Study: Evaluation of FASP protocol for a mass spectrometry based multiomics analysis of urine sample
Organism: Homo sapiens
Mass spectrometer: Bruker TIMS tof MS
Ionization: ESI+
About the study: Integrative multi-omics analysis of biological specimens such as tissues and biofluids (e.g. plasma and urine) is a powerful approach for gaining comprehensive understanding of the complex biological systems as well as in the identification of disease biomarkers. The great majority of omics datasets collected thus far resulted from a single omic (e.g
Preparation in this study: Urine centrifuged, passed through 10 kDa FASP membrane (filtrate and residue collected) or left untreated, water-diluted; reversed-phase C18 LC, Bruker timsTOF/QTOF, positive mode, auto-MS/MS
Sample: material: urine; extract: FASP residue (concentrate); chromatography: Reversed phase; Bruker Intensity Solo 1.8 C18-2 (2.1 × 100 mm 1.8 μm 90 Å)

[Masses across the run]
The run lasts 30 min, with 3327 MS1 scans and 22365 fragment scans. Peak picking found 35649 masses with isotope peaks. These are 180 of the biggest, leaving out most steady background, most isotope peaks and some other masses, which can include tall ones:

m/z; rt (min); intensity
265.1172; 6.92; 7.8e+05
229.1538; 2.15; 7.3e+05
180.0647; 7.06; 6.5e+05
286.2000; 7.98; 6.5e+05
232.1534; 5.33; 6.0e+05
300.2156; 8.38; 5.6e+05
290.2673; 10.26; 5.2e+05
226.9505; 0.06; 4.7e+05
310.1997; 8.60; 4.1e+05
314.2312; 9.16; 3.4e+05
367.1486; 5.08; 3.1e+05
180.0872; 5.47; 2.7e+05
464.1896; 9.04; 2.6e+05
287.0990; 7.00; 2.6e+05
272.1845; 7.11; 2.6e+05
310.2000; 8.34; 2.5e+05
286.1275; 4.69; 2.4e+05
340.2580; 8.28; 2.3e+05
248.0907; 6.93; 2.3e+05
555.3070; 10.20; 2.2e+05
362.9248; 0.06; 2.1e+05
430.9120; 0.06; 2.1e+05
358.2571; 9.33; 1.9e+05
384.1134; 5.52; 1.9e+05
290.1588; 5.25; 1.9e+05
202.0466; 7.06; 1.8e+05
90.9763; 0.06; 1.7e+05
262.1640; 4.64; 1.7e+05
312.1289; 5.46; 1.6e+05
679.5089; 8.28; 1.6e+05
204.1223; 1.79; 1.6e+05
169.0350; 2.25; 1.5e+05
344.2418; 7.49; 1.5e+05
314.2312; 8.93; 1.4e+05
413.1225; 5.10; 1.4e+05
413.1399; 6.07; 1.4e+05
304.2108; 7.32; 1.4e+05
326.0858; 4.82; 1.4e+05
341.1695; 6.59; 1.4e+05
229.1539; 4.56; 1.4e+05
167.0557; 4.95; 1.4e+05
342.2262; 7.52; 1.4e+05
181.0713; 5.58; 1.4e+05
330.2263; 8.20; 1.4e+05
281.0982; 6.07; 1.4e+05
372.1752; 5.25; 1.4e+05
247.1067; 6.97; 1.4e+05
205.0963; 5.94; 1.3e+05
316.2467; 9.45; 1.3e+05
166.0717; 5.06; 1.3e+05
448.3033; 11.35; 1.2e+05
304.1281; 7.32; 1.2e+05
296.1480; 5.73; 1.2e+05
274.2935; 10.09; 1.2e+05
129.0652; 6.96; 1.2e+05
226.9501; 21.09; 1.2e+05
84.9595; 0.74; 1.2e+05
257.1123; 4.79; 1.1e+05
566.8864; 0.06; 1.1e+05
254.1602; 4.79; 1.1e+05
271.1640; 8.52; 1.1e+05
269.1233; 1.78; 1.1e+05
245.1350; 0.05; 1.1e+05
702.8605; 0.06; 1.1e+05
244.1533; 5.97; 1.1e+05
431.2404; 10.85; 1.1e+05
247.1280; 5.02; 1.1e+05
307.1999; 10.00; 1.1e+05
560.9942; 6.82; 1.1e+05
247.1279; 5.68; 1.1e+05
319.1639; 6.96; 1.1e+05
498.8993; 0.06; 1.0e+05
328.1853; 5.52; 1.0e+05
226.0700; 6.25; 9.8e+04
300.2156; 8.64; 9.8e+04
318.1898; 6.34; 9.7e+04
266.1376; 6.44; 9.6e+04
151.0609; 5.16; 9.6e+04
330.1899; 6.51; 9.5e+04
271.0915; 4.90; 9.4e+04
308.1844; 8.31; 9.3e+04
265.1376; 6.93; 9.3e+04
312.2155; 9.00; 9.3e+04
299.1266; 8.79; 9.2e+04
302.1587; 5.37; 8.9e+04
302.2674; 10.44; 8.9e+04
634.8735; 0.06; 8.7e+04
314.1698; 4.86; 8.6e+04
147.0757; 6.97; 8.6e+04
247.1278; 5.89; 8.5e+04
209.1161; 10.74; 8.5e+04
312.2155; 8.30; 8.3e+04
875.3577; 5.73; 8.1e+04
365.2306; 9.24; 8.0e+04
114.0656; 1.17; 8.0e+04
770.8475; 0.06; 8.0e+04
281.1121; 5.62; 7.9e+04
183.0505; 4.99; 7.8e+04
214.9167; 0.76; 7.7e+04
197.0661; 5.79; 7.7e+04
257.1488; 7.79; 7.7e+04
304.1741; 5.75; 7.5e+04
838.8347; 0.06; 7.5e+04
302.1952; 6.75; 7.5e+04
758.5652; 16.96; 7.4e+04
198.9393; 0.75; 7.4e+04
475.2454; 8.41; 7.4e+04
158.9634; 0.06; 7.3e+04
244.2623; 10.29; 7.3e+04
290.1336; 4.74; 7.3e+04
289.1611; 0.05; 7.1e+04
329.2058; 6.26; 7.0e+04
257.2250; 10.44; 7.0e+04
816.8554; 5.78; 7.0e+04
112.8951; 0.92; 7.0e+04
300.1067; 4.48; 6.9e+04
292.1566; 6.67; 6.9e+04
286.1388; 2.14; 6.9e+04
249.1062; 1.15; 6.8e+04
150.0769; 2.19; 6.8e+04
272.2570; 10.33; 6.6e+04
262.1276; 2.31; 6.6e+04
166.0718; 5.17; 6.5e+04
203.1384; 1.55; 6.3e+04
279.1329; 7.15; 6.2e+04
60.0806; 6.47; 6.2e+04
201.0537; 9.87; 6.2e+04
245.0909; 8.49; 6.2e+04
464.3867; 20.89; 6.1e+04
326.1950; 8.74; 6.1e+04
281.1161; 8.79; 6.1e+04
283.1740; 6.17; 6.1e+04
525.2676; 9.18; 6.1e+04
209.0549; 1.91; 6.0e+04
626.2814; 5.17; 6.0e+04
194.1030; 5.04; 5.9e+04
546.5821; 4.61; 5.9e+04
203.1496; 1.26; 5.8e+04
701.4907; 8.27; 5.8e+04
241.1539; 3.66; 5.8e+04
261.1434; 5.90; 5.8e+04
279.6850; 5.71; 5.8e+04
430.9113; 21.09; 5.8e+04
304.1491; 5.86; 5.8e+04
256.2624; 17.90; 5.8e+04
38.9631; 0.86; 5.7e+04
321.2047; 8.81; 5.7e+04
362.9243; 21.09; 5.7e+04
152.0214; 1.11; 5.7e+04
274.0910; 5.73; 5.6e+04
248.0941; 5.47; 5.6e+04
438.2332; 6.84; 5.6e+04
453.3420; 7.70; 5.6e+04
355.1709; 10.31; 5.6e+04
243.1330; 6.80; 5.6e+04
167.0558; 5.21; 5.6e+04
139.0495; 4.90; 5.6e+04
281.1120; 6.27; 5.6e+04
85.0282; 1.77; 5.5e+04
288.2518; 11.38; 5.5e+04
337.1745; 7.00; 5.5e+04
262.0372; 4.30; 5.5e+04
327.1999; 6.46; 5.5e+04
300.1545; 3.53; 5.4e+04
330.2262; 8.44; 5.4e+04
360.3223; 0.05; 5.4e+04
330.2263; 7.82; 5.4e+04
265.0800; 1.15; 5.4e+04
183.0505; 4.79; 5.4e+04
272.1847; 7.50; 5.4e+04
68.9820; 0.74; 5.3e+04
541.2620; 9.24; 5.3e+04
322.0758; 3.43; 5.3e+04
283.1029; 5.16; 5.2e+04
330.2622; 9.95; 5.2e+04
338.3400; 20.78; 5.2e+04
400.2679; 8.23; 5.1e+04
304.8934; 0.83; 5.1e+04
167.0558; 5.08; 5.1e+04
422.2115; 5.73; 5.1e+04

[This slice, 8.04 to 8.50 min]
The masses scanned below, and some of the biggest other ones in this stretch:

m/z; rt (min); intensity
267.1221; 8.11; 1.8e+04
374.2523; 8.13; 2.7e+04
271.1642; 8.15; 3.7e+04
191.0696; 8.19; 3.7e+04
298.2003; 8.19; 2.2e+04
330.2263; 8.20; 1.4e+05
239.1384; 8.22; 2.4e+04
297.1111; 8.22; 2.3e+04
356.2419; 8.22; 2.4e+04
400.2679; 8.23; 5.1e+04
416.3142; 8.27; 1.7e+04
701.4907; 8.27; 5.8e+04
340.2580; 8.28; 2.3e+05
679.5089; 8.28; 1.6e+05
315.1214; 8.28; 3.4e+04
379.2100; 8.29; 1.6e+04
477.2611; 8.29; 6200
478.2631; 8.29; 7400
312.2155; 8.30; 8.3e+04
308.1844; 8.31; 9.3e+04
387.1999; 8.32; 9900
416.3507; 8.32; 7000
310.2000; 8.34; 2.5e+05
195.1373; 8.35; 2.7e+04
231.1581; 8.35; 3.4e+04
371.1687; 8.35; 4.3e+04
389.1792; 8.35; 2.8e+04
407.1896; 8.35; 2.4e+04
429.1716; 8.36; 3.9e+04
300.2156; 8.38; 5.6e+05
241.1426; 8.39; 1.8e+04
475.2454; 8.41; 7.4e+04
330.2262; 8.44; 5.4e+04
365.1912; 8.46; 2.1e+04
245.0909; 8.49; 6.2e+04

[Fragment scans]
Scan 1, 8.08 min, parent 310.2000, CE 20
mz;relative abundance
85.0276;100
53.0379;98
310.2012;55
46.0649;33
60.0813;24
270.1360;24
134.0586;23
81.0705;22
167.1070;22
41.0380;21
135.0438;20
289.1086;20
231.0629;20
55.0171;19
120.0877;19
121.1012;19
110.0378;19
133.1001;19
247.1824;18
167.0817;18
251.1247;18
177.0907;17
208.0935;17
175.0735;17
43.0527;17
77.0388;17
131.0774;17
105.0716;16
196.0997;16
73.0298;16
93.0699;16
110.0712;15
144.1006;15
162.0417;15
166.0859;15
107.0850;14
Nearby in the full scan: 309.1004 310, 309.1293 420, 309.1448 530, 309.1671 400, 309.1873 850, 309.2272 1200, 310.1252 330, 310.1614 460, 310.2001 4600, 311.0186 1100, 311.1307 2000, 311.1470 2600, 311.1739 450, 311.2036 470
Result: Tentative composition C17H28NO4+.
Annotated peaks: 310.2012: C17H28NO4+ precursor; 177.0907: C11H13O2+; 166.0859: C9H12NO2+; 144.1006: C7H14NO2+; 135.0438: C8H7O2+; 134.0586: C8H8NO+; 133.1001: C10H13+; 121.1012: C9H13+; 107.0850: C8H11+; 93.0699: C7H9+; 85.0276: C4H5O2+; 81.0705: C6H9+; 77.0388: C6H5+; 60.0813: C3H10N+; 55.0171: C3H3O+; 53.0379: C4H5+; 46.0649: C2H8N+; 41.0380: C3H5+

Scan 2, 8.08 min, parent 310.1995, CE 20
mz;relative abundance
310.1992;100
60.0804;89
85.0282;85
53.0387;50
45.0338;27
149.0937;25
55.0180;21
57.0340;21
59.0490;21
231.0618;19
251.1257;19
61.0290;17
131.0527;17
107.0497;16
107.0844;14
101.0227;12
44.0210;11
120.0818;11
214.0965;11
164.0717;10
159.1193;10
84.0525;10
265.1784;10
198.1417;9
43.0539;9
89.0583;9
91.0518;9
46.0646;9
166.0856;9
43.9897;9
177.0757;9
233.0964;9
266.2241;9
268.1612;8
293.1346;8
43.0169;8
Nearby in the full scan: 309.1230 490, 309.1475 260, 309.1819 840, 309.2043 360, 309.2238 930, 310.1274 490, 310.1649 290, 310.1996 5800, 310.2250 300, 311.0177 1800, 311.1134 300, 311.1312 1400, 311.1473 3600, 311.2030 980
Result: Tentative composition C17H28NO4+.
Annotated peaks: 310.1992: C17H28NO4+ precursor; 265.1784: C16H25O3+ (CH3NO lost); 166.0856: C9H12NO2+; 107.0844: C8H11+; 107.0497: C7H7O+; 101.0227: C4H5O3+; 85.0282: C4H5O2+; 61.0290: C2H5O2+; 60.0804: C3H10N+; 59.0490: C3H7O+; 57.0340: C3H5O+; 55.0180: C3H3O+; 53.0387: C4H5+; 46.0646: C2H8N+; 45.0338: C2H5O+; 43.0539: C3H7+; 43.0169: C2H3O+

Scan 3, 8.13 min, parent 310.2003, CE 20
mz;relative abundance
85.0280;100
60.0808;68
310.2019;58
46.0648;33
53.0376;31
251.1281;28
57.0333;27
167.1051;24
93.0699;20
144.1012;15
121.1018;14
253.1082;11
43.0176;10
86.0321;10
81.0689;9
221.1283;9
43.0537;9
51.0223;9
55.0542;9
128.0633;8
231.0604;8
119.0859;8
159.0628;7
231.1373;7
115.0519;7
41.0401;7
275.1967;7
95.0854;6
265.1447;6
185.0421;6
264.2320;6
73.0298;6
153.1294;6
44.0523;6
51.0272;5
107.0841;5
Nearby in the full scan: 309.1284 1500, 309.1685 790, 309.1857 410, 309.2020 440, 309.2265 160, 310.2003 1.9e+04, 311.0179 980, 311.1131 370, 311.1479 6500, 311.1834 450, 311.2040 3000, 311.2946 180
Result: Tentative composition C17H28NO4+. Class: Fatty Acyls.
Annotated peaks: 310.2019: C17H28NO4+ precursor; 231.1373: C15H19O2+; 167.1051: C10H15O2+; 144.1012: C7H14NO2+; 119.0859: C9H11+; 95.0854: C7H11+; 93.0699: C7H9+; 85.0280: C4H5O2+; 81.0689: C6H9+; 60.0808: C3H10N+; 57.0333: C3H5O+; 55.0542: C4H7+; 53.0376: C4H5+; 51.0223: C4H3+; 46.0648: C2H8N+; 43.0537: C3H7+; 43.0176: C2H3O+

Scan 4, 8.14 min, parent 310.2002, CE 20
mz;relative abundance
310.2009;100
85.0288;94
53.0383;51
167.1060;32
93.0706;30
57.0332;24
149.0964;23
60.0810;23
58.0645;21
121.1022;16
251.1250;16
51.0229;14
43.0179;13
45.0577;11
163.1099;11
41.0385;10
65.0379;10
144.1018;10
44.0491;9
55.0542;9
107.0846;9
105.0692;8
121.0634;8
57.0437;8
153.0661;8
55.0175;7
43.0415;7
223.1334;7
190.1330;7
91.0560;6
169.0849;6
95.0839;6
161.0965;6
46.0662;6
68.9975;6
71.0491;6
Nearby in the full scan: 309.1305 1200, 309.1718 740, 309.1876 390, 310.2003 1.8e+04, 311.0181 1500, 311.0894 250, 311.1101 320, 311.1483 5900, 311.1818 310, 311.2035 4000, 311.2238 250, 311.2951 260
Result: Tentative composition C17H28NO4+.
Annotated peaks: 310.2009: C17H28NO4+ precursor; 169.0849: C9H13O3+; 167.1060: C10H15O2+; 149.0964: C10H13O+; 144.1018: C7H14NO2+; 121.0634: C8H9O+; 107.0846: C8H11+; 105.0692: C8H9+; 85.0288: C4H5O2+; 71.0491: C4H7O+; 68.9975: C3HO2+; 65.0379: C5H5+; 60.0810: C3H10N+; 58.0645: C3H8N+; 57.0332: C3H5O+; 55.0542: C4H7+; 55.0175: C3H3O+; 53.0383: C4H5+; 51.0229: C4H3+; 44.0491: C2H6N+; 43.0179: C2H3O+; 41.0385: C3H5+

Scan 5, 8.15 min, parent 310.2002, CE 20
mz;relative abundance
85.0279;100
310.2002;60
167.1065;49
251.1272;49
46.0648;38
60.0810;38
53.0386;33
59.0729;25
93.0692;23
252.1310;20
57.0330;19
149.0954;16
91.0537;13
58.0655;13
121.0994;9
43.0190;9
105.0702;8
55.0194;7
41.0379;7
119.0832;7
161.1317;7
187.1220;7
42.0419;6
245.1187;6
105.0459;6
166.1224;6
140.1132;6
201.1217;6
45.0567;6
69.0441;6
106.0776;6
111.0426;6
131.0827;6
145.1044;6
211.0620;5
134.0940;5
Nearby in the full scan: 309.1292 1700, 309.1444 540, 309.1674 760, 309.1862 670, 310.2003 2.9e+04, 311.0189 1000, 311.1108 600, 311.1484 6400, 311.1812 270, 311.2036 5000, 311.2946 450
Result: Tentative composition C17H28NO4+.
Annotated peaks: 310.2002: C17H28NO4+ precursor; 251.1272: C14H19O4+ (C3H9N lost); 167.1065: C10H15O2+; 166.1224: C10H16NO+; 161.1317: C12H17+; 149.0954: C10H13O+; 111.0426: C6H7O2+; 105.0702: C8H9+; 93.0692: C7H9+; 91.0537: C7H7+; 85.0279: C4H5O2+; 60.0810: C3H10N+; 58.0655: C3H8N+; 57.0330: C3H5O+; 53.0386: C4H5+; 46.0648: C2H8N+; 41.0379: C3H5+

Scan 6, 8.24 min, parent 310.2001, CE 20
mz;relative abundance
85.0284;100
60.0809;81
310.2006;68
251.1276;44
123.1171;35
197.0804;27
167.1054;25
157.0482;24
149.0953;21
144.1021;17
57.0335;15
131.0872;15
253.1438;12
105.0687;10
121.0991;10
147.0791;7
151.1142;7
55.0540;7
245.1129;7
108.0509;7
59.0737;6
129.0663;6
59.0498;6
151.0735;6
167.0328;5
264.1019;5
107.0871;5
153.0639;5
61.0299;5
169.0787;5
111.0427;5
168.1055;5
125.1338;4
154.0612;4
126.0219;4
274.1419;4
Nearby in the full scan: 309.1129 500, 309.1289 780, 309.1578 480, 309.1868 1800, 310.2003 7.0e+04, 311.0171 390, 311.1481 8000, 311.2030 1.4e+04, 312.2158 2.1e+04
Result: CAR 10:3, C17H27NO4, [M+H]+; acylcarnitine by its class-specific fragments.
Annotated peaks: 310.2006: C17H28NO4+ precursor; 251.1276: C14H19O4+ (C3H9N lost); 197.0804: C10H13O4+; 167.1054: C10H15O2+; 167.0328: C8H7O4+; 157.0482: C7H9O4+; 149.0953: C10H13O+; 147.0791: C10H11O+; 144.1021: C7H14NO2+; 123.1171: C9H15+; 111.0427: C6H7O2+; 105.0687: C8H9+; 85.0284: C4H5O2+; 60.0809: C3H10N+; 59.0498: C3H7O+; 57.0335: C3H5O+; 55.0540: C4H7+

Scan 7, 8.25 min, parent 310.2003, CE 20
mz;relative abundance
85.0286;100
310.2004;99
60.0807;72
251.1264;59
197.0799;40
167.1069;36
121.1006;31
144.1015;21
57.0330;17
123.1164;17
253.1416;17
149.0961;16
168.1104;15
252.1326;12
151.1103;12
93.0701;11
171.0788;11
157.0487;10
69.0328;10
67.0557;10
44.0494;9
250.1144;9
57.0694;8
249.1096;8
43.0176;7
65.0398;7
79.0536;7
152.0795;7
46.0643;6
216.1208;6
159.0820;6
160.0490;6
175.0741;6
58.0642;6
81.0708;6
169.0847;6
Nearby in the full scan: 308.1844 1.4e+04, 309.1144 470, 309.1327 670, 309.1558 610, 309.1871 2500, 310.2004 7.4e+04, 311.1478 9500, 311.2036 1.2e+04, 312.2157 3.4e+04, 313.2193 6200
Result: Lipid: CAR 10:3 (C17H27NO4, [M+H]+).
Annotated peaks: 310.2004: C17H28NO4+ precursor; 253.1416: C14H21O4+ (C3H7N lost); 251.1264: C14H19O4+ (C3H9N lost); 197.0799: C10H13O4+; 169.0847: C9H13O3+; 167.1069: C10H15O2+; 157.0487: C7H9O4+; 151.1103: C10H15O+; 149.0961: C10H13O+; 144.1015: C7H14NO2+; 123.1164: C9H15+; 121.1006: C9H13+; 93.0701: C7H9+; 85.0286: C4H5O2+; 79.0536: C6H7+; 69.0328: C4H5O+; 60.0807: C3H10N+; 58.0642: C3H8N+; 57.0694: C4H9+; 57.0330: C3H5O+; 46.0643: C2H8N+; 44.0494: C2H6N+; 43.0176: C2H3O+

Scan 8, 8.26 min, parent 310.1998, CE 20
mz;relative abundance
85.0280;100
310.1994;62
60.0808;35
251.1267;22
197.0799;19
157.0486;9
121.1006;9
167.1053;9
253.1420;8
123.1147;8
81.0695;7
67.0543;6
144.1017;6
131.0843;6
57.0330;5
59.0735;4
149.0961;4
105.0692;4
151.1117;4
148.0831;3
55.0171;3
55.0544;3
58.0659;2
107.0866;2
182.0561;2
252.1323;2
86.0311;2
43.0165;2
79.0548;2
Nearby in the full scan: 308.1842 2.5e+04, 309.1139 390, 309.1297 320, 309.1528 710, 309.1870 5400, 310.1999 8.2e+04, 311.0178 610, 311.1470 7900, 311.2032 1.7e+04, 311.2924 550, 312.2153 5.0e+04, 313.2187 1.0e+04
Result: Fragments are those of a acylcarnitine. Mass fits CAR 10:3, C17H27NO4, as [M+H]+.
Annotated peaks: 310.1994: C17H28NO4+ precursor; 253.1420: C14H21O4+ (C3H7N lost); 251.1267: C14H19O4+ (C3H9N lost); 197.0799: C10H13O4+; 167.1053: C10H15O2+; 157.0486: C7H9O4+; 144.1017: C7H14NO2+; 131.0843: C10H11+; 121.1006: C9H13+; 85.0280: C4H5O2+; 81.0695: C6H9+; 67.0543: C5H7+; 60.0808: C3H10N+; 57.0330: C3H5O+

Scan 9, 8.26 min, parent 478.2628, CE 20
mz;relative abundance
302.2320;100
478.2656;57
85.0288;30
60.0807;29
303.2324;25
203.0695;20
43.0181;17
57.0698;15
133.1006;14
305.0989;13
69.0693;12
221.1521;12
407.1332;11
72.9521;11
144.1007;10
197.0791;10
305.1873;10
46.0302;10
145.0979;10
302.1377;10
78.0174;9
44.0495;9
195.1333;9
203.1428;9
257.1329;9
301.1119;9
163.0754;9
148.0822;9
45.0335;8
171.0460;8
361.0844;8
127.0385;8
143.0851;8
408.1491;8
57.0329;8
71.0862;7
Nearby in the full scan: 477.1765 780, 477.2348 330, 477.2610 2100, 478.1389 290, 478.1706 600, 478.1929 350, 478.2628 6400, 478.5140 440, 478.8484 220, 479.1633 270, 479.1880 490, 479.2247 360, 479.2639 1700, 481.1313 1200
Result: Mass differences fit C6H8O6 to 302.2320. Fragments with one fitting formula: 143.0851 C11H11+, 133.1006 C10H13+, 127.0385 C6H7O3+, 69.0693 C5H9+, 60.0807 C3H10N+, 57.0698 C4H9+, 57.0329 C3H5O+, 45.0335 C2H5O+, 44.0495 C2H6N+, 43.0181 C2H3O+.

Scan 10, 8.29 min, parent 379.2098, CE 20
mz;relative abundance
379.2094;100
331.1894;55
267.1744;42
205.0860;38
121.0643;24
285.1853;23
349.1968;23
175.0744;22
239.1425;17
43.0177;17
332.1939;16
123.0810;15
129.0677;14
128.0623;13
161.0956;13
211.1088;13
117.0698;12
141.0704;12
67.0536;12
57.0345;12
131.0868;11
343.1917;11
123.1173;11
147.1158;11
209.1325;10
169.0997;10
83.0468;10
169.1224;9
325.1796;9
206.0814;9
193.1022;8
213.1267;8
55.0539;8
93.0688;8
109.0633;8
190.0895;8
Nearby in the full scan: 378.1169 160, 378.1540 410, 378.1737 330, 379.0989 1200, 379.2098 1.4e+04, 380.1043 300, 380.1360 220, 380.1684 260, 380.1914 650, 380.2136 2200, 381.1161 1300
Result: Tentative composition C21H31O6+.
Annotated peaks: 379.2094: C21H31O6+ precursor; 331.1894: C20H27O4+ (CH4O2 lost); 325.1796: C21H25O3+ (3 H2O lost); 213.1267: C15H17O+; 205.0860: C12H13O3+; 175.0744: C11H11O2+; 169.1224: C10H17O2+; 169.0997: C13H13+; 161.0956: C11H13O+; 147.1158: C11H15+; 128.0623: C10H8+•; 123.1173: C9H15+; 121.0643: C8H9O+; 117.0698: C9H9+; 93.0688: C7H9+; 67.0536: C5H7+; 55.0539: C4H7+; 43.0177: C2H3O+
Chance of each structure for C21H30O6 [M+H]+: 6-beta-Hydroxycortisol, CC12CCC(=O)C=C1C(O)CC1C2C(O)CC2(C)C1CCC2(O)C(=O)CO 0.24; CC12CCC(=O)C=C1CCC1C2C(O)CC23COC(O)(CO)C2(O)CCC13 0.10; 18-hydroxycortisol, CC12CCC(=O)C=C1CCC1C2C(O)CC2(CO)C1CCC2(O)C(=O)CO 0.07; CC12CCC(=O)C=C1CCC1C2C(O)CC2(C)C(O)(C(=O)CO)CCC12O 0.06; CC12CCC(=O)C=C1CCC1C2C(O)CC2(C)C1CCC2(O)C(=O)C(O)O 0.05; not listed 0.48

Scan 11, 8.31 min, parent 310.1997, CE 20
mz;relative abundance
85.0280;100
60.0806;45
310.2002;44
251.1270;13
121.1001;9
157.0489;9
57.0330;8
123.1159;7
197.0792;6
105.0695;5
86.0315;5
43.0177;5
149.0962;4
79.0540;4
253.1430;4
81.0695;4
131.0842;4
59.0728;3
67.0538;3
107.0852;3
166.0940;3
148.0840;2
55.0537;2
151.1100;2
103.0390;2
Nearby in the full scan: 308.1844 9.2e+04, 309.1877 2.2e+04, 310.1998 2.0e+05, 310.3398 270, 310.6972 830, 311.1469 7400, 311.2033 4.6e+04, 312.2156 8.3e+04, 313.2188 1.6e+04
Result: [M+H]+ of CAR 10:3, C17H27NO4 (rule-based lipid annotation).
Annotated peaks: 310.2002: C17H28NO4+ precursor; 253.1430: C14H21O4+ (C3H7N lost); 251.1270: C14H19O4+ (C3H9N lost); 197.0792: C10H13O4+; 157.0489: C7H9O4+; 149.0962: C10H13O+; 123.1159: C9H15+; 121.1001: C9H13+; 105.0695: C8H9+; 85.0280: C4H5O2+; 81.0695: C6H9+; 79.0540: C6H7+; 60.0806: C3H10N+; 57.0330: C3H5O+; 43.0177: C2H3O+

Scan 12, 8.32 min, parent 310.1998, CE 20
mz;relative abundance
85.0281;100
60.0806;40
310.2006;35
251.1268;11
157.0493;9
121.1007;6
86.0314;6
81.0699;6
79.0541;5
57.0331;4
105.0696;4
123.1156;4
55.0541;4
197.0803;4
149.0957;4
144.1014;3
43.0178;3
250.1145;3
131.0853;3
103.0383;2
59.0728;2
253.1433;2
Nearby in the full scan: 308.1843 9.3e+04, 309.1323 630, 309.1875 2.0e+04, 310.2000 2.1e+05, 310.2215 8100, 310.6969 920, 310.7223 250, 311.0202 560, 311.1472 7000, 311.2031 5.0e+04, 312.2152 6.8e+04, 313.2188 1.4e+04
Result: Fragments are those of a acylcarnitine. Mass fits CAR 10:3, C17H27NO4, as [M+H]+. Double-bond position and branching are not determined.
Annotated peaks: 310.2006: C17H28NO4+ precursor; 251.1268: C14H19O4+ (C3H9N lost); 157.0493: C7H9O4+; 121.1007: C9H13+; 85.0281: C4H5O2+; 81.0699: C6H9+; 79.0541: C6H7+; 60.0806: C3H10N+; 57.0331: C3H5O+

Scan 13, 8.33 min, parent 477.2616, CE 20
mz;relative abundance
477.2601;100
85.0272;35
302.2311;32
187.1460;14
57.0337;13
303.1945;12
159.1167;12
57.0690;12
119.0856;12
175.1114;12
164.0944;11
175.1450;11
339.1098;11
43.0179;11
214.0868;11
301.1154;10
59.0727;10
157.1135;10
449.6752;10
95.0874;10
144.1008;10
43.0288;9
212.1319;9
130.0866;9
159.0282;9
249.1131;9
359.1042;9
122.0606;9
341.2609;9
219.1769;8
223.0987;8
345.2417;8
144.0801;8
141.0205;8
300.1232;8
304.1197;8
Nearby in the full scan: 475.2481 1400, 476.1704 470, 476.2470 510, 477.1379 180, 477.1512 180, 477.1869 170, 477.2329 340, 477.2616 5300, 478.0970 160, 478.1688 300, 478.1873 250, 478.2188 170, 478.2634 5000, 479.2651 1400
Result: Fragments with one fitting formula: 159.1167 C12H15+, 159.0282 C6H7O5+, 144.0801 C10H10N+, 119.0856 C9H11+, 57.0690 C4H9+, 57.0337 C3H5O+, 43.0179 C2H3O+.

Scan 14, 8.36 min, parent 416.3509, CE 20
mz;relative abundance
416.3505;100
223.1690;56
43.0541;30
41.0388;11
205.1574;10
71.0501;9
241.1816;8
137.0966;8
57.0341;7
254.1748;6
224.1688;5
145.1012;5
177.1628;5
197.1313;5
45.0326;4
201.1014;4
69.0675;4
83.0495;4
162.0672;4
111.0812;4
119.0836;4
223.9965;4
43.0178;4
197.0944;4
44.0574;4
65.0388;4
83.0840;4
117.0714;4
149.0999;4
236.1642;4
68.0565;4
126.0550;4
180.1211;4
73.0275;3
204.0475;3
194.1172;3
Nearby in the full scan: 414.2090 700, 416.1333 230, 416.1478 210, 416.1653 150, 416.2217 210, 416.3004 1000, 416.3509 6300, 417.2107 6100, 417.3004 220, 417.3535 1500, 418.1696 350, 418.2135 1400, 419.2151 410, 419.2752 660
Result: Tentative composition C27H46NO2+.
Annotated peaks: 416.3505: C27H46NO2+ precursor; 241.1816: C17H23N+•; 236.1642: C14H22NO2+; 223.1690: C14H23O2+; 205.1574: C14H21O+; 197.1313: C15H17+; 197.0944: C14H13O+; 194.1172: C11H16NO2+; 177.1628: C13H21+; 145.1012: C11H13+; 126.0550: C6H8NO2+; 83.0495: C5H7O+; 73.0275: C3H5O2+; 65.0388: C5H5+; 57.0341: C3H5O+; 45.0326: C2H5O+; 43.0541: C3H7+; 43.0178: C2H3O+; 41.0388: C3H5+

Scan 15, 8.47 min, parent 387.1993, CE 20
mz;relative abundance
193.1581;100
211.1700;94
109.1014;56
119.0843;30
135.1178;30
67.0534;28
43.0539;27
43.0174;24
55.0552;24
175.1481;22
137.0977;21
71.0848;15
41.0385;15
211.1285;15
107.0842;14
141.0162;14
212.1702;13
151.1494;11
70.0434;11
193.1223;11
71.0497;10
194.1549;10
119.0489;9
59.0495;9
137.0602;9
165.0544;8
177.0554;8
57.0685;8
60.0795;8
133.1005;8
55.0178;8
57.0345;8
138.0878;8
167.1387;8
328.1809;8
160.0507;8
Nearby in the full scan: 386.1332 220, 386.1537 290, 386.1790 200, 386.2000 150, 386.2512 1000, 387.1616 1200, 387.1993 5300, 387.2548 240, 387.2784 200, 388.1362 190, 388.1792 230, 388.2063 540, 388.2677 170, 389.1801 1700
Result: Composition C19H31O8+; not identified further.
Annotated peaks: 193.1581: C13H21O+; 193.1223: C12H17O2+; 175.1481: C13H19+; 165.0544: C9H9O3+; 133.1005: C10H13+; 119.0843: C9H11+; 119.0489: C8H7O+; 109.1014: C8H13+; 107.0842: C8H11+; 71.0848: C5H11+; 71.0497: C4H7O+; 67.0534: C5H7+; 59.0495: C3H7O+; 55.0178: C3H3O+; 43.0539: C3H7+; 43.0174: C2H3O+; 41.0385: C3H5+

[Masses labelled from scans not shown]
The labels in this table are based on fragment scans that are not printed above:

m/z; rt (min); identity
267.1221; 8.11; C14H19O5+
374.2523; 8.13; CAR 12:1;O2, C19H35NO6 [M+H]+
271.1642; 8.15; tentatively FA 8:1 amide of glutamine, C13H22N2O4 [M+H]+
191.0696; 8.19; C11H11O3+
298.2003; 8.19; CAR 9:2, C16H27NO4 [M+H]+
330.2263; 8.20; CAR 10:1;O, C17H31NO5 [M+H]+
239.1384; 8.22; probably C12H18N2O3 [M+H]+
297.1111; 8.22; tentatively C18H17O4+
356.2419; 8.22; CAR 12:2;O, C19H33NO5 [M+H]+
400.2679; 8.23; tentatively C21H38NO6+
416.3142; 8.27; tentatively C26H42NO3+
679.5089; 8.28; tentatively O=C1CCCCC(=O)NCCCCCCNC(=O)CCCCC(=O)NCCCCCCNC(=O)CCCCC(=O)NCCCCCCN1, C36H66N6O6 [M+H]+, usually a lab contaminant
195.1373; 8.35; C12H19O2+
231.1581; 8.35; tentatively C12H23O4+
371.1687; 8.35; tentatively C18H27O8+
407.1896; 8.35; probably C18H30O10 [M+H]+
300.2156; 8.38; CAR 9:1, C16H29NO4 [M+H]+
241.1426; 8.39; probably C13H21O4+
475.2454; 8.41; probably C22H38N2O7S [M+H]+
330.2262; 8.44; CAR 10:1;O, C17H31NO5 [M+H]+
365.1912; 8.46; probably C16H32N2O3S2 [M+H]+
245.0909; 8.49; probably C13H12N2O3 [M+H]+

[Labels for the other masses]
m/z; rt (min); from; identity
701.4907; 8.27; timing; probably [M+Na]+ of the molecule that gives 679.5089 (C36H66N6O6), usually a lab contaminant
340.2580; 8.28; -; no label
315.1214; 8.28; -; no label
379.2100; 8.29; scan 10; tentatively C21H31O6+
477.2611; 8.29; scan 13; no label
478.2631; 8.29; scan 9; no label
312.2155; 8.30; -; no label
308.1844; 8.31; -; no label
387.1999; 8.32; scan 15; C19H31O8+
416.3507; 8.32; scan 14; tentatively C27H46NO2+
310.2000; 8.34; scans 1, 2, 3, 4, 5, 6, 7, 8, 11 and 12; CAR 10:3, C17H27NO4 [M+H]+
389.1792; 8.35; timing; probably [M+H-H2O]+ of the molecule that gives 407.1896 (C18H30O10)
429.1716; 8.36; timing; probably [M+Na]+ of the molecule that gives 407.1896 (C18H30O10)

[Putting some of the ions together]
- At 8.28 min, 2 masses probably come from one molecule, tentatively O=C1CCCCC(=O)NCCCCCCNC(=O)CCCCC(=O)NCCCCCCNC(=O)CCCCC(=O)NCCCCCCN1 (C36H66N6O6), usually a lab contaminant: 679.5089 [M+H]+ and 701.4907 [M+Na]+.
- At 8.35 min, 3 masses probably come from one molecule, C18H30O10: 407.1896 [M+H]+, 429.1716 [M+Na]+ and 389.1792 [M+H-H2O]+.